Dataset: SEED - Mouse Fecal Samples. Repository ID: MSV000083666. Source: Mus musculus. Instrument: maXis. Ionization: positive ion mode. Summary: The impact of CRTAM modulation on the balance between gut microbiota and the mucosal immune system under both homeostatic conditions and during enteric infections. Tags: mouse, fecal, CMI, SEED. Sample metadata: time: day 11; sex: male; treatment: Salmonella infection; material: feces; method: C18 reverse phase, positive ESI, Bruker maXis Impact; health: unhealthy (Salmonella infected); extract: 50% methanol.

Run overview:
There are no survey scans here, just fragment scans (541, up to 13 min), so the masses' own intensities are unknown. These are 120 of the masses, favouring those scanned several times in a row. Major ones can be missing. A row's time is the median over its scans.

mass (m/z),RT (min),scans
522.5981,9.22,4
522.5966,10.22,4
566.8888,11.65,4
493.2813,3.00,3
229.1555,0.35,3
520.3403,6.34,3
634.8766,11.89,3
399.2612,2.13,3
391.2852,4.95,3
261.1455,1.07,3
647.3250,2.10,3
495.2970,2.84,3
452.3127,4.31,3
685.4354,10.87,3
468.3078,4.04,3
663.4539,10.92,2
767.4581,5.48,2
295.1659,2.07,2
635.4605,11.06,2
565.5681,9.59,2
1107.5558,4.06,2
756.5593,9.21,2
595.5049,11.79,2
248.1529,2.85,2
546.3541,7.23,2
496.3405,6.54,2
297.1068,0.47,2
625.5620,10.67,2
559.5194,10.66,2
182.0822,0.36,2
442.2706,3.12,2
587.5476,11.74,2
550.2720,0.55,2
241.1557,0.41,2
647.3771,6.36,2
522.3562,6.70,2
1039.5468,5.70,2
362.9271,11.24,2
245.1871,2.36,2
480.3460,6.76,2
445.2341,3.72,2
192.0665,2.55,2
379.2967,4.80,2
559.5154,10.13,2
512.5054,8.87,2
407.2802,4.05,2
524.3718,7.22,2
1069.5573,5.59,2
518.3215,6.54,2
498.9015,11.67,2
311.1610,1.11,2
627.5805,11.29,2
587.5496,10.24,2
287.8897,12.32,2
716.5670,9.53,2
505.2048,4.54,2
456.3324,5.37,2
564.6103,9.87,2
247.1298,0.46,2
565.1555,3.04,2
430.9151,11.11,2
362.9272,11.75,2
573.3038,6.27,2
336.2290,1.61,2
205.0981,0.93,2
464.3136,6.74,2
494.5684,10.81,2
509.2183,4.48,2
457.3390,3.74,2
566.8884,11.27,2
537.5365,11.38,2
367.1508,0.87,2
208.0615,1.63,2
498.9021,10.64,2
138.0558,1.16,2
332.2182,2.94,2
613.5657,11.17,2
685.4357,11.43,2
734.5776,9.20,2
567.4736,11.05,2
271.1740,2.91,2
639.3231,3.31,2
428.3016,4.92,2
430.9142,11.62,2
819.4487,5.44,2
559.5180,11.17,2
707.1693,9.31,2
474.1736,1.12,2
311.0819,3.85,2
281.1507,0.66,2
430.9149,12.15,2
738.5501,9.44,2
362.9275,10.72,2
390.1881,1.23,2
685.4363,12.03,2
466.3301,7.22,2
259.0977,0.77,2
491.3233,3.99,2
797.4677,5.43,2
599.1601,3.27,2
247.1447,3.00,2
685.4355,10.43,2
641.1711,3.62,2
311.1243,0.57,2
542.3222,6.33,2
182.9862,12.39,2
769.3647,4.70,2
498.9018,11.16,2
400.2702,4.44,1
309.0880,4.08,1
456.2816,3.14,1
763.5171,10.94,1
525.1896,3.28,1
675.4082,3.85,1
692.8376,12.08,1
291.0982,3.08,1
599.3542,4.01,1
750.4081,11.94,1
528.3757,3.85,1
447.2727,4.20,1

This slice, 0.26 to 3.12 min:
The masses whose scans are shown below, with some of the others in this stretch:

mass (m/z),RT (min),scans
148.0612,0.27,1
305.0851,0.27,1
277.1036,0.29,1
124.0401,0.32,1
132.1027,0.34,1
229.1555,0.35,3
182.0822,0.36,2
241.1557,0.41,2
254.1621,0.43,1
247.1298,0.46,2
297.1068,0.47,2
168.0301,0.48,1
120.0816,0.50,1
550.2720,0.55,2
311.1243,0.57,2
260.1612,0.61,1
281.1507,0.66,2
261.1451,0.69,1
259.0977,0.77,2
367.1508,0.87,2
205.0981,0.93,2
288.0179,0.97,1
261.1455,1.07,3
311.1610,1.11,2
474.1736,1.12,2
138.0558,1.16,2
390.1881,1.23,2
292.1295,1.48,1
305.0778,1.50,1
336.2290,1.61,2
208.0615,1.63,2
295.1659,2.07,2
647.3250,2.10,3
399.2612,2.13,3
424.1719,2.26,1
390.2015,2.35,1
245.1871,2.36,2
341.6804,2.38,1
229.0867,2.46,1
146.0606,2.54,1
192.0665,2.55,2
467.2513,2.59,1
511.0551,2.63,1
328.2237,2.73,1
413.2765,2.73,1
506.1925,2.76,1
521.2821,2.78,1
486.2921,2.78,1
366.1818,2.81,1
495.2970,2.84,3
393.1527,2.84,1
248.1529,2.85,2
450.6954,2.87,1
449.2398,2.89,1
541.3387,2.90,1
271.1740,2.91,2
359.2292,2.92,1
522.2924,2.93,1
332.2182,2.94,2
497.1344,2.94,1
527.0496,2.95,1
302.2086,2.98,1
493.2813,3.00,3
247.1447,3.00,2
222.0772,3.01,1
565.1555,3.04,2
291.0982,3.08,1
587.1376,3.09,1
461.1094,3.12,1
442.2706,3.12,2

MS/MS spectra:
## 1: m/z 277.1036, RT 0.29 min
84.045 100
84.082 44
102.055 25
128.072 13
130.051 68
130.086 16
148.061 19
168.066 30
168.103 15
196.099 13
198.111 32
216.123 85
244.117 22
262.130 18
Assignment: Likely .gamma.-Glutamyl-L-glutamic Acid, NC(CCC(=O)NC(CCC(=O)O)C(=O)O)C(=O)O (C10H16N2O7, [M+H]+). (p = 0.81). Class: Carboxylic acids and derivatives.
Possible structures for C10H16N2O7 [M+H]+ (probability): .gamma.-Glutamyl-L-glutamic Acid, NC(CCC(=O)NC(CCC(=O)O)C(=O)O)C(=O)O 81%; 2-[(4-amino-1-carboxy-4-oxobutyl)amino]pentanedioic acid, NC(=O)CCC(NC(CCC(=O)O)C(=O)O)C(=O)O 4%; Glu-glu, NC(CCC(=O)O)C(=O)NC(CCC(=O)O)C(=O)O 4%; something else 11%
Peak assignments: 84.045 = C4H6NO+; 84.082 = C5H10N+; 102.055 = C4H8NO2+; 128.072 = C6H10NO2+; 130.051 = C5H8NO3+; 148.061 = C5H10NO4+; 168.066 = C8H10NO3+; 168.103 = C9H14NO2+

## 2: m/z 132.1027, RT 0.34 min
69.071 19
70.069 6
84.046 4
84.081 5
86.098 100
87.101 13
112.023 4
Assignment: [M+H]+ of C6H13NO2; a weak lead is Leucine, CC(C)CC(N)C(=O)O or something close to it. (p = 0.62). Class: Carboxylic acids and derivatives.
Peak assignments: 69.071 = C5H9+; 84.081 = C5H10N+; 86.098 = C5H12N+

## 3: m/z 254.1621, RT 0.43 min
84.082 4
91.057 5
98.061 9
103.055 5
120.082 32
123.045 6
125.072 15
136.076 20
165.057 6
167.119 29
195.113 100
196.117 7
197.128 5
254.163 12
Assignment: [M+H]+ of C11H19N5O2; a weak lead is Verpacamide A, NC(N)=NCCCC1NC(=O)C2CCCN2C1=O or something close to it. (p = 0.68). Class: Carboxylic acids and derivatives.
Peak assignments: 84.082 = C5H10N+; 98.061 = C5H8NO+; 103.055 = C8H7+; 120.082 = C8H10N+; 123.045 = C7H7O2+; 125.072 = C6H9N2O+; 136.076 = C8H10NO+; 167.119 = C9H15N2O+; 195.113 = C10H15N2O2+; 254.163 = C11H20N5O2+ (precursor)

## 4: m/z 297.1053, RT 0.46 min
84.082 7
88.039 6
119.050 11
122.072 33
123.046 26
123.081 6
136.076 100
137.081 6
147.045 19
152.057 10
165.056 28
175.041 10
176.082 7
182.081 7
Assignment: Small ions: 88.039 C3H6NO2+.

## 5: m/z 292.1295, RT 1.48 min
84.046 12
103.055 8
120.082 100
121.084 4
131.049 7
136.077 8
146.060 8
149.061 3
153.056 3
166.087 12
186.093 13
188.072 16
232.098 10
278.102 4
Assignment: Composition C14H18N3O4+; not identified further. (p = 0.93). Class: Carboxylic acids and derivatives. A better scan would help confirm this.
Peak assignments: 84.046 = C4H6NO+; 103.055 = C8H7+; 120.082 = C8H10N+; 131.049 = C9H7O+; 136.077 = C8H10NO+; 146.060 = C9H8NO+; 166.087 = C9H12NO2+; 186.093 = C12H12NO+; 188.072 = C11H10NO2+; 232.098 = C13H14NO3+

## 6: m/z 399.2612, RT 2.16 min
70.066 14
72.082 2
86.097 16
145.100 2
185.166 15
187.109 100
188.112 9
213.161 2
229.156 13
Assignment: Likely formula C19H34N4O5 ([M+H]+, ion C19H35N4O5+). (p = 0.98). Class: Polypeptides.
Possible structures for C19H34N4O5 [M+H]+ (probability): CC(C)CC(N)C(=O)NC(C(=O)N1CCCC1C(=O)NC(C)C(=O)O)C(C)C (in silico) 6%; CCC(C)C(N)C(=O)NC(C(=O)N1CCCC1C(=O)NC(C)C(=O)O)C(C)C (in silico) 4%; CCC(C)C(NC(=O)C(N)C(C)C)C(=O)N1CCCC1C(=O)NC(C)C(=O)O (in silico) 4%; something else 86%
Peak assignments: 70.066 = C4H8N+; 86.097 = C5H12N+; 185.166 = C10H21N2O+; 187.109 = C8H15N2O3+; 229.156 = C11H21N2O3+

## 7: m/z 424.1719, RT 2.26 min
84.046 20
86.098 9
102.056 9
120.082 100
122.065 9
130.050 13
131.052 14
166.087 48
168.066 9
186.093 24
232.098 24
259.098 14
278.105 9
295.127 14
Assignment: Likely formula C19H25N3O8 ([M+H]+, ion C19H26N3O8+). (p = 0.97). Class: Carboxylic acids and derivatives.
Possible structures for C19H25N3O8 [M+H]+ (probability): NC(CCC(=O)NC(CCC(=O)NC(Cc1ccccc1)C(=O)O)C(=O)O)C(=O)O (in silico) 17%; NC(CCC(=O)NC(CCC(=O)O)C(=O)NC(Cc1ccccc1)C(=O)O)C(=O)O (in silico) 3%; something else 80%
Peak assignments: 102.056 = C4H8NO2+; 120.082 = C8H10N+; 130.050 = C5H8NO3+; 166.087 = C9H12NO2+; 168.066 = C8H10NO3+; 186.093 = C12H12NO+; 232.098 = C13H14NO3+; 259.098 = C15H15O4+; 278.105 = C14H16NO5+

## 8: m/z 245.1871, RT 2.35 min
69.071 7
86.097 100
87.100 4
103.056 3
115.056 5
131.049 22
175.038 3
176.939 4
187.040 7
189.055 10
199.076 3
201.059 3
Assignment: Likely formula C12H24N2O3 ([M+H]+, ion C12H25N2O3+). (p = 0.99). Class: Carboxylic acids and derivatives.
Peak assignments: 69.071 = C5H9+; 86.097 = C5H12N+; 131.049 = C9H7O+

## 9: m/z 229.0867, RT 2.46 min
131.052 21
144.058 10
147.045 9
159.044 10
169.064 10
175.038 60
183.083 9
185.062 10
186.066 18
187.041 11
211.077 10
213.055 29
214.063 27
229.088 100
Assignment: Tentative composition C14H13O3+. The call may need more than this one scan.

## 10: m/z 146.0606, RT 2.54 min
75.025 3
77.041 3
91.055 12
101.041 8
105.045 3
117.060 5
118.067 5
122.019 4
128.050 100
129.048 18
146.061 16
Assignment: Tentative composition C9H8NO+. A better scan would help confirm this. (p = 0.85).
Peak assignments: 91.055 = C7H7+; 128.050 = C9H6N+; 146.061 = C9H8NO+ (precursor)

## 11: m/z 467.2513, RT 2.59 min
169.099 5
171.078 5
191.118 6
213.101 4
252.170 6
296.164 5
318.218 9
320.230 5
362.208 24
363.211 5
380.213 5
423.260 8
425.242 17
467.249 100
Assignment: Likely formula C22H34N4O7 ([M+H]+, ion C22H35N4O7+). A better scan would help confirm this. (p = 0.73).
Possible structures for C22H34N4O7 [M+H]+ (probability): CC(=O)NC(CCCCN=c1ccn(CCCCC(NC(C)=O)C(=O)O)c(C)c1O)C(=O)O 22%; something else 78%
Peak assignments: 169.099 = C8H13N2O2+; 171.078 = C7H11N2O3+; 191.118 = C11H15N2O+; 213.101 = C10H15NO4+•; 318.218 = C18H28N3O2+; 362.208 = C19H28N3O4+; 423.260 = C21H35N4O5+; 425.242 = C20H33N4O6+; 467.249 = C22H35N4O7+ (precursor)

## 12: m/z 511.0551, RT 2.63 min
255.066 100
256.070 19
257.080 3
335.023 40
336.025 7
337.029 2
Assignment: Likely formula C21H18O13S ([M+H]+, ion C21H19O13S+). (p = 0.99).
Possible structures for C21H18O13S [M+H]+ (probability): Daidzein 7-glucuronide-4'-sulfate, O=C(O)C1OC(Oc2ccc3c(=O)c(-c4ccc(OS(=O)(=O)O)cc4)coc3c2)C(O)C(O)C1O 23%; Daidzein 4'-glucuronide-7-sulfate, O=C(O)C1OC(Oc2ccc(-c3coc4cc(OS(=O)(=O)O)ccc4c3=O)cc2)C(O)C(O)C1O 6%; something else 71%
Peak assignments: 255.066 = C15H11O4+; 335.023 = C15H11O7S+

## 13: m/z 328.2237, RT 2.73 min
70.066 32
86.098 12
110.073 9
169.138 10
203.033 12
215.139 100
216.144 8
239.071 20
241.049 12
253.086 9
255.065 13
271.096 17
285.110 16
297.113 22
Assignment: [M+H]+ of C16H29N3O4; a weak lead is Ile-Pro-Val, CCC(C)C(N)C(=O)N1CCCC1C(=O)NC(C(=O)O)C(C)C or something close to it. (p = 0.50).
Possible structures for C16H29N3O4 [M+H]+ (probability): Ile-Pro-Val, CCC(C)C(N)C(=O)N1CCCC1C(=O)NC(C(=O)O)C(C)C 40%; Leu-Pro-Val, CC(C)CC(N)C(=O)N1CCCC1C(=O)NC(C(=O)O)C(C)C 13%; something else 47%
Peak assignments: 70.066 = C4H8N+; 86.098 = C5H12N+; 215.139 = C10H19N2O3+

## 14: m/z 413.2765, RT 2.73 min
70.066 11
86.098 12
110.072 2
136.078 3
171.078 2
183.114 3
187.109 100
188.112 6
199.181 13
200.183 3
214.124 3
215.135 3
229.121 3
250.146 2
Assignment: [M+H]+ of C20H36N4O5; a weak lead is CCC(C)C(NC(=O)C(N)CC(C)C)C(=O)N1CCCC1C(=O)NC(C)C(=O)O or something close to it. (p = 0.52). Class: Polypeptides.
Possible structures for C20H36N4O5 [M+H]+ (probability): CCC(C)C(NC(=O)C(N)CC(C)C)C(=O)N1CCCC1C(=O)NC(C)C(=O)O 18%; CCC(C)C(N)C(=O)NC(C(=O)N1CCCC1C(=O)NC(C)C(=O)O)C(C)CC (in silico) 6%; something else 76%
Peak assignments: 70.066 = C4H8N+; 86.098 = C5H12N+; 187.109 = C8H15N2O3+; 199.181 = C11H23N2O+

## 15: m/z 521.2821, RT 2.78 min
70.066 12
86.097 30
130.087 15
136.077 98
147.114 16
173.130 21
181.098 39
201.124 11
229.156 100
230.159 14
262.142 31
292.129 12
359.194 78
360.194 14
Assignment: Small ions: 147.114 C6H15N2O2+, 86.097 C5H12N+, 70.066 C4H8N+.

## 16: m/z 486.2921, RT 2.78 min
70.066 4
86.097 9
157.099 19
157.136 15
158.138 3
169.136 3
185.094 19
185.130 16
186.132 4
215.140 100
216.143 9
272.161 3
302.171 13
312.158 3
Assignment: Likely formula C22H39N5O7 ([M+H]+, ion C22H40N5O7+). (p = 0.97). Class: Polypeptides.
Possible structures for C22H39N5O7 [M+H]+ (probability): CC(C)CC(N)C(=O)NC(C)C(=O)NC(CO)C(=O)N1CCCC1C(=O)NC(C(=O)O)C(C)C (in silico) 9%; CC(C)CC(NC(=O)C(C)N)C(=O)NC(CO)C(=O)N1CCCC1C(=O)NC(C(=O)O)C(C)C (in silico) 3%; something else 88%
Peak assignments: 70.066 = C4H8N+; 86.097 = C5H12N+; 157.099 = C7H13N2O2+; 185.094 = C8H13N2O3+; 185.130 = C9H17N2O2+; 215.140 = C10H19N2O3+; 302.171 = C13H24N3O5+

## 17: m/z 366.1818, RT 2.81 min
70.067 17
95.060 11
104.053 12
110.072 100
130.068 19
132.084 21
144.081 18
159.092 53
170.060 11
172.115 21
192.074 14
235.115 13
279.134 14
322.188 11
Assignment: Appears at about the same time as scan 13, and together they fit one molecule, C16H29N3O4, as [M+H]+ there and [M+K]+ here. Without that clue: No confident match or formula.

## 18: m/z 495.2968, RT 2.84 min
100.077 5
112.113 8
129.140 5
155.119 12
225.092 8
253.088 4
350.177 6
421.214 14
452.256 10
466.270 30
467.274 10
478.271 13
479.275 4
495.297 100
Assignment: Likely formula C28H38N4O4 ([M+H]+, ion C28H39N4O4+). (p = 0.77). Class: Macrolactams.
Possible structures for C28H38N4O4 [M+H]+ (probability): O=C1CC2NCCCNCCCCN(CCCN1)C(=O)CCc1ccc(O)c(c1)Oc1ccc2cc1 (in silico) 17%; something else 83%
Peak assignments: 100.077 = C5H10NO+; 112.113 = C7H14N+; 155.119 = C8H15N2O+; 225.092 = C15H13O2+; 253.088 = C16H13O3+; 350.177 = C22H24NO3+; 421.214 = C25H29N2O4+; 452.256 = C26H34N3O4+; 466.270 = C27H36N3O4+; 478.271 = C28H36N3O4+; 495.297 = C28H39N4O4+ (precursor)

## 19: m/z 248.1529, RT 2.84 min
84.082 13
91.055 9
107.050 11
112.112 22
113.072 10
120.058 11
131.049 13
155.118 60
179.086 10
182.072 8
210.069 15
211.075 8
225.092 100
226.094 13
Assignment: Small ions: 113.072 C5H9N2O+, 112.112 C7H14N+, 84.082 C5H10N+.

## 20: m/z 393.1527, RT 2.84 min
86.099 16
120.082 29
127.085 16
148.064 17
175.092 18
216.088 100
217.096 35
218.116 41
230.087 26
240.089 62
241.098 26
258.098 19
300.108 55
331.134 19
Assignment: Likely formula C16H20N6O6 ([M+H]+, ion C16H21N6O6+). A better scan would help confirm this. (p = 0.76).
Possible structures for C16H20N6O6 [M+H]+ (probability): COC(=O)NC(C(=O)OC)C(O)Cc1c(C)nc2n(C)c3nc[nH]c3c(=O)n12 39%; something else 61%
Peak assignments: 120.082 = C8H10N+; 148.064 = C8H8N2O+•; 218.116 = C8H16N3O4+; 241.098 = C14H13N2O2+; 258.098 = C11H16NO6+; 300.108 = C11H16N4O6+•

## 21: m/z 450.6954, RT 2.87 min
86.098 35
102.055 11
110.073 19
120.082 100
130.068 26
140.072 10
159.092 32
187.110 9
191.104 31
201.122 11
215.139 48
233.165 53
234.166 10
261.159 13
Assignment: Small ions: 159.092 C10H11N2+, 140.072 C7H10NO2+, 120.082 C8H10N+, 102.055 C4H8NO2+, 86.098 C5H12N+.

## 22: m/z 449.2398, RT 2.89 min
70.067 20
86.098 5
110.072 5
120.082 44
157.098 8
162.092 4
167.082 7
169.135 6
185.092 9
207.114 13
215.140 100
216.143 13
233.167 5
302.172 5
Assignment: Likely formula C22H32N4O6 ([M+H]+, ion C22H33N4O6+). (p = 0.95). Class: Polypeptides.
Possible structures for C22H32N4O6 [M+H]+ (probability): CC(C)C(NC(=O)C1CCCN1C(=O)C(CO)NC(=O)C(N)Cc1ccccc1)C(=O)O (in silico) 17%; CC(C)C(NC(=O)C1CCCN1C(=O)C(Cc1ccccc1)NC(=O)C(N)CO)C(=O)O (in silico) 3%; something else 80%
Peak assignments: 86.098 = C5H12N+; 110.072 = C5H8N3+; 120.082 = C8H10N+; 157.098 = C7H13N2O2+; 162.092 = C10H12NO+; 167.082 = C8H11N2O2+; 169.135 = C9H17N2O+; 185.092 = C8H13N2O3+; 207.114 = C11H15N2O2+; 215.140 = C10H19N2O3+; 233.167 = C14H21N2O+; 302.172 = C13H24N3O5+

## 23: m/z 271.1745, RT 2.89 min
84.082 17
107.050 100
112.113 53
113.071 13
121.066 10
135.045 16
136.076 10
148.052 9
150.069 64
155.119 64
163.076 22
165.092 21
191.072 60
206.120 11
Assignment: Small ions: 112.113 C7H14N+.

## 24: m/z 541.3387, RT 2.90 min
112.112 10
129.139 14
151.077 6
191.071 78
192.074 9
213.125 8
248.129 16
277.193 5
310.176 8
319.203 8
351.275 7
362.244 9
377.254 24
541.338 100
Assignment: Likely formula C30H44N4O5 ([M+H]+, ion C30H45N4O5+). (p = 0.86).
Peak assignments: 112.112 = C7H14N+; 129.139 = C7H17N2+; 151.077 = C9H11O2+; 191.071 = C11H11O3+; 213.125 = C10H17N2O3+; 248.129 = C14H18NO3+; 277.193 = C16H25N2O2+; 319.203 = C18H27N2O3+; 362.244 = C20H32N3O3+; 541.338 = C30H45N4O5+ (precursor)

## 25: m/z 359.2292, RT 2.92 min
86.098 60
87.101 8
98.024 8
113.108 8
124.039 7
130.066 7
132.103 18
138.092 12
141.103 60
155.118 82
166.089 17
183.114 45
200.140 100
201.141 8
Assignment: Likely formula C16H30N4O5 ([M+H]+, ion C16H31N4O5+). (p = 0.98). Class: Polypeptides.
Peak assignments: 86.098 = C5H12N+; 98.024 = C4H4NO2+; 113.108 = C6H13N2+; 130.066 = C9H8N+; 132.103 = C6H14NO2+; 138.092 = C8H12NO+; 141.103 = C7H13N2O+; 155.118 = C8H15N2O+; 183.114 = C9H15N2O2+; 200.140 = C9H18N3O2+

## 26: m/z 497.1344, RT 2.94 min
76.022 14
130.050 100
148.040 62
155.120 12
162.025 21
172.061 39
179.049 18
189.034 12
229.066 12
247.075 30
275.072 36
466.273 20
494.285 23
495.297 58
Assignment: Tentative composition C20H25N4O9S+. (p = 0.69).
Possible structures for C20H24N4O9S [M+H]+ (probability): CC(=O)NC(CCC(=O)NC(CSC(=O)c1ccccc1NC=O)C(=O)NCC(=O)O)C(=O)O (in silico) 15%; something else 85%
Peak assignments: 76.022 = C2H6NS+; 130.050 = C5H8NO3+; 148.040 = C8H6NO2+; 155.120 = C8H15N2O+; 162.025 = C8H6N2S+•; 172.061 = C7H10NO4+

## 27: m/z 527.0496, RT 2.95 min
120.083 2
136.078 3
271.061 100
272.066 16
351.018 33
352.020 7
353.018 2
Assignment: [M+H]+ of C21H18O14S; a weak lead is O=C(O)C1OC(Oc2cc(O)c3c(=O)cc(-c4ccc(OS(=O)(=O)O)cc4)oc3c2)C(O)C(O)C1O or something close to it. (p = 0.51).
Possible structures for C21H18O14S [M+H]+ (probability): O=C(O)C1OC(Oc2cc(O)c3c(=O)cc(-c4ccc(OS(=O)(=O)O)cc4)oc3c2)C(O)C(O)C1O 35%; O=C(O)C1OC(Oc2cc(O)c3c(=O)c(-c4ccc(OS(=O)(=O)O)cc4)coc3c2)C(O)C(O)C1O 9%; O=C(O)C1OC(Oc2ccc(-c3coc4cc(OS(=O)(=O)O)cc(O)c4c3=O)cc2)C(O)C(O)C1O 5%; something else 51%
Peak assignments: 271.061 = C15H11O5+; 351.018 = C15H11O8S+

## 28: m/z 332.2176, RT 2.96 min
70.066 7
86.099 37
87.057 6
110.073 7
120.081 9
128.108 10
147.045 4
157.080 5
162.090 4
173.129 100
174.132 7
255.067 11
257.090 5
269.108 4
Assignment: Likely formula C15H29N3O5 ([M+H]+, ion C15H30N3O5+). (p = 0.94). Class: Carboxylic acids and derivatives.
Possible structures for C15H29N3O5 [M+H]+ (probability): Ser-Ile-Ile, CCC(C)C(NC(=O)C(NC(=O)C(N)CO)C(C)CC)C(=O)O 16%; Ser-Ile-Leu, CCC(C)C(NC(=O)C(N)CO)C(=O)NC(CC(C)C)C(=O)O 10%; Ser-Leu-Leu, CC(C)CC(NC(=O)C(CC(C)C)NC(=O)C(N)CO)C(=O)O 4%; Ser-Leu-Ile, CCC(C)C(NC(=O)C(CC(C)C)NC(=O)C(N)CO)C(=O)O 4%; something else 66%
Peak assignments: 70.066 = C4H8N+; 87.057 = C3H7N2O+; 120.081 = C8H10N+; 128.108 = C7H14NO+; 173.129 = C8H17N2O2+

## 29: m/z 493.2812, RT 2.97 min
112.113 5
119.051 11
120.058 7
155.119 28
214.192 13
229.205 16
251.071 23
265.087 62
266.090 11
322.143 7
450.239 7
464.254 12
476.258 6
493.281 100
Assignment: [M+H]+ of C28H36N4O4; a weak lead is O=C1C2c3cc(ccc3OC2c2ccc(O)cc2)C2CC(O)=NCCCN1CCCCNCCCN2 or something close to it. (p = 0.51).
Possible structures for C28H36N4O4 [M+H]+ (probability): O=C1C2c3cc(ccc3OC2c2ccc(O)cc2)C2CC(O)=NCCCN1CCCCNCCCN2 35%; O=C1CC2NCCCNCCCCN(CCCN1)C(=O)C=Cc1ccc(O)c(c1)Oc1ccc2cc1 12%; O=C1CC2NCCCNCCCCN(CCCN1)C(=O)C1c3c(cccc32)OC1c1ccc(O)cc1 11%; O=C1CC2NCCCCNCCCN(CCCN1)C(=O)C1c3cc2ccc3OC1c1ccc(O)cc1 6%; something else 36%
Peak assignments: 112.113 = C7H14N+; 119.051 = C8H7O+; 120.058 = C8H8O+•; 155.119 = C8H15N2O+; 214.192 = C11H24N3O+; 229.205 = C11H25N4O+; 251.071 = C16H11O3+; 265.087 = C17H13O3+; 322.143 = C18H18N4O2+•; 450.239 = C26H32N3O4+; 464.254 = C27H34N3O4+; 476.258 = C28H34N3O4+; 493.281 = C28H37N4O4+ (precursor)

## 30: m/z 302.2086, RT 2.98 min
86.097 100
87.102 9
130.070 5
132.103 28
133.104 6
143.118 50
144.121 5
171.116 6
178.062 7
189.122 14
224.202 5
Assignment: Likely formula C14H27N3O4 ([M+H]+, ion C14H28N3O4+). (p = 0.97).
Possible structures for C14H27N3O4 [M+H]+ (probability): Gly-Ile-Ile, CCC(C)C(NC(=O)C(NC(=O)CN)C(C)CC)C(=O)O 17%; Gly-Leu-Ile, CCC(C)C(NC(=O)C(CC(C)C)NC(=O)CN)C(=O)O 5%; Gly-Ile-Leu, CCC(C)C(NC(=O)CN)C(=O)NC(CC(C)C)C(=O)O 4%; something else 74%
Peak assignments: 86.097 = C5H12N+; 132.103 = C6H14NO2+; 143.118 = C7H15N2O+

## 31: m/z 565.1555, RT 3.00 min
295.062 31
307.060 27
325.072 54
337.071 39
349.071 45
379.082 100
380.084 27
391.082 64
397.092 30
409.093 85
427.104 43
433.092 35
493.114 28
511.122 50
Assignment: Composition C26H29O14+; not identified further.

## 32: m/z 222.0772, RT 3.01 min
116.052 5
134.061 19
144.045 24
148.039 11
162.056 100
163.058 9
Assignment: Likely formula C11H11NO4 ([M+H]+, ion C11H12NO4+). (p = 0.99). Class: Indoles and derivatives.
Possible structures for C11H11NO4 [M+H]+ (probability): Methyl 5-hydroxyoxindole-3-acetate, COC(=O)CC1C(=O)Nc2ccc(O)cc21 11%; 3,5-dihydroxy-3-(2-oxopropyl)-1H-indol-2-one, CC(=O)CC1(O)C(=O)Nc2ccc(O)cc21 5%; something else 84%
Peak assignments: 134.061 = C8H8NO+; 144.045 = C9H6NO+; 148.039 = C8H6NO2+; 162.056 = C9H8NO2+

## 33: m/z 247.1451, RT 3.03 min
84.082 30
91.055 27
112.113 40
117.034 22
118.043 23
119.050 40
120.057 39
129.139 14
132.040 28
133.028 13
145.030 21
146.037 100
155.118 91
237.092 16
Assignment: Formula candidates: C14H19N2O2+ 0.65. If C14H19N2O2+: fragment formulas: 155.118 C8H15N2O+, 145.030 C9H5O2+, 133.028 C8H5O2+, 119.050 C8H7O+, 117.034 C8H5O+, 112.113 C7H14N+, 91.055 C7H7+, 84.082 C5H10N+.

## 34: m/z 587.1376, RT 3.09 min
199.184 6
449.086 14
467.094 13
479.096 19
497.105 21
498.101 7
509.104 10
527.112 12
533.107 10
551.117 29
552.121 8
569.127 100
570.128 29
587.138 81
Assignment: [M+Na]+ of C26H28O14; probably Schaftoside, O=c1cc(-c2ccc(O)cc2)oc2c(C3OCC(O)C(O)C3O)c(O)c(C3OC(CO)C(O)C(O)C3O)c(O)c12 or a near isomer. A better scan would help confirm this. (p = 0.83).
Possible structures for C26H28O14 [M+Na]+ (probability): Schaftoside, O=c1cc(-c2ccc(O)cc2)oc2c(C3OCC(O)C(O)C3O)c(O)c(C3OC(CO)C(O)C(O)C3O)c(O)c12 43%; Isoschaftoside, O=c1cc(-c2ccc(O)cc2)oc2c(C3OC(CO)C(O)C(O)C3O)c(O)c(C3OCC(O)C(O)C3O)c(O)c12 13%; Apigenin 6-C-glucoside 8-C-arabinoside, O=c1cc(-c2ccc(O)cc2)oc2c(C3OC(CO)C(O)C3O)c(O)c(C3OC(CO)C(O)C(O)C3O)c(O)c12 7%; COc1ccc(-c2cc(=O)c3c(O)c(C4OCC(O)C(O)C4O)c(O)c(C4OCC(O)C(O)C4O)c3o2)cc1O 4%; O=c1cc(-c2ccc(O)cc2)oc2c(C3OC(CO)C(O)C(O)C3O)c(O)c(C3OC(CO)C(O)C3O)c(O)c12 4%; something else 29%
Peak assignments: 449.086 = C22H18NaO9+; 479.096 = C23H20NaO10+; 569.127 = C26H26NaO13+; 587.138 = C26H28NaO14+ (precursor)

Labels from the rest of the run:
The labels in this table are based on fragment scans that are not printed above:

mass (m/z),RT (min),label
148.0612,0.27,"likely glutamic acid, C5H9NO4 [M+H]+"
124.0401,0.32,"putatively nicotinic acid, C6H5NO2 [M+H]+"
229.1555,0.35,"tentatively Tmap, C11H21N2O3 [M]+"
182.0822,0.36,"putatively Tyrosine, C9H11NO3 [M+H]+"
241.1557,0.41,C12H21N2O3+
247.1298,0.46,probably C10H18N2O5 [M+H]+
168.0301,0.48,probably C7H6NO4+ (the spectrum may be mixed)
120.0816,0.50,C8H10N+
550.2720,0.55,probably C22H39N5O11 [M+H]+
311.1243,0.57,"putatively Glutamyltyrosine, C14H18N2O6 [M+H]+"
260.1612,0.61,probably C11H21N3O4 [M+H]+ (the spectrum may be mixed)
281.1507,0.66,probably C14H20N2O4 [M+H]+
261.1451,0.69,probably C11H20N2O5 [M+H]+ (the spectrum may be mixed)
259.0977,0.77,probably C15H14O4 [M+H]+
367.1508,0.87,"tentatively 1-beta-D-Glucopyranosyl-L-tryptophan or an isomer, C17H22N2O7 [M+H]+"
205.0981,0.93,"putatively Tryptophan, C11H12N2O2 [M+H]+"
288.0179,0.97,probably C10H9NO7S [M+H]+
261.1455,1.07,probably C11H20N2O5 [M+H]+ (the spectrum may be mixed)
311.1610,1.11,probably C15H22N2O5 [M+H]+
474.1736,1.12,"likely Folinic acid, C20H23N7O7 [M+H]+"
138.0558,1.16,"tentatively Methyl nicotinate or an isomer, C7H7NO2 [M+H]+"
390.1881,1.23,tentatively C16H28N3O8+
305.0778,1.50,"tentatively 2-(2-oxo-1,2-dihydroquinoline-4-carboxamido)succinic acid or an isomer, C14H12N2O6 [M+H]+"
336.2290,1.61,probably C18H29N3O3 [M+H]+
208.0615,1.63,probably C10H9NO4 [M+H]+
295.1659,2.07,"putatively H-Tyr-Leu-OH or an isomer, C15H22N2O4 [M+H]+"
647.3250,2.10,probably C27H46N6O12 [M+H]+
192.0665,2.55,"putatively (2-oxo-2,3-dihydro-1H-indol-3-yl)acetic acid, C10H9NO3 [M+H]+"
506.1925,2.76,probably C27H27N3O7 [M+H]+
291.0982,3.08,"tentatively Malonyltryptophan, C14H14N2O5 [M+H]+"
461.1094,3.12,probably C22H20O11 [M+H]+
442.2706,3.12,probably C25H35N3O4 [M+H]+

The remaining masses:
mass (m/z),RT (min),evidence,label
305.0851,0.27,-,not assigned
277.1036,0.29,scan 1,"likely .gamma.-Glutamyl-L-glutamic Acid, C10H16N2O7 [M+H]+"
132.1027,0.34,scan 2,"tentatively Leucine or an isomer, C6H13NO2 [M+H]+"
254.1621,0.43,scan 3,"tentatively Verpacamide A or an isomer, C11H19N5O2 [M+H]+"
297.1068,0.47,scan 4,not assigned
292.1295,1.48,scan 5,probably C14H18N3O4+
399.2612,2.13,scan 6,probably C19H34N4O5 [M+H]+
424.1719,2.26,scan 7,probably C19H25N3O8 [M+H]+
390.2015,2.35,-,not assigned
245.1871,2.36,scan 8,probably C12H24N2O3 [M+H]+
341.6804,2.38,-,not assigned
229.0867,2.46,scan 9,tentatively C14H13O3+
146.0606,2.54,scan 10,tentatively C9H8NO+
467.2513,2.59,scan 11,probably C22H34N4O7 [M+H]+
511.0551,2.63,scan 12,probably C21H18O13S [M+H]+
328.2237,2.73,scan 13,"tentatively Ile-Pro-Val or an isomer, C16H29N3O4 [M+H]+"
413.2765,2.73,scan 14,"tentatively CCC(C)C(NC(=O)C(N)CC(C)C)C(=O)N1CCCC1C(=O)NC(C)C(=O)O or an isomer, C20H36N4O5 [M+H]+"
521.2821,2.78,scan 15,not assigned
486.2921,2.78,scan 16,probably C22H39N5O7 [M+H]+
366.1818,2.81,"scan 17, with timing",probably [M+K]+ of the molecule that gives 328.2237 (tentatively Ile-Pro-Val or an isomer)
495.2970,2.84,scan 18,probably C28H38N4O4 [M+H]+
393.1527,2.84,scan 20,probably C16H20N6O6 [M+H]+
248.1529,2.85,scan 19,not assigned
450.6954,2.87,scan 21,not assigned
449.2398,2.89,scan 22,probably C22H32N4O6 [M+H]+
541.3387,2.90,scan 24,probably C30H44N4O5 [M+H]+
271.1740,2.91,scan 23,not assigned
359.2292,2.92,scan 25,probably C16H30N4O5 [M+H]+
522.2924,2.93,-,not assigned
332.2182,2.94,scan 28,probably C15H29N3O5 [M+H]+
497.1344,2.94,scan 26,tentatively C20H25N4O9S+
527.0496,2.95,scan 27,"tentatively O=C(O)C1OC(Oc2cc(O)c3c(=O)cc(-c4ccc(OS(=O)(=O)O)cc4)oc3c2)C(O)C(O)C1O or an isomer, C21H18O14S [M+H]+"
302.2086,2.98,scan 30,probably C14H27N3O4 [M+H]+
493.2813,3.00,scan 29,"tentatively O=C1C2c3cc(ccc3OC2c2ccc(O)cc2)C2CC(O)=NCCCN1CCCCNCCCN2 or an isomer, C28H36N4O4 [M+H]+"
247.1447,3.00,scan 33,not assigned
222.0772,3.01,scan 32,probably C11H11NO4 [M+H]+
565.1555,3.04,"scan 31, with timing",probably [M+H]+ of the molecule that gives 587.1376 (likely Schaftoside or an isomer)
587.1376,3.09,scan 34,"likely Schaftoside or an isomer, C26H28O14 [M+Na]+"

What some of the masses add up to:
- At 2.73 min, 2 masses probably come from one molecule, tentatively Ile-Pro-Val or an isomer (C16H29N3O4): 328.2237 [M+H]+ and 366.1818 [M+K]+.
- At 3.09 min, 2 masses probably come from one molecule, likely Schaftoside or an isomer (C26H28O14): 587.1376 [M+Na]+ and 565.1555 [M+H]+.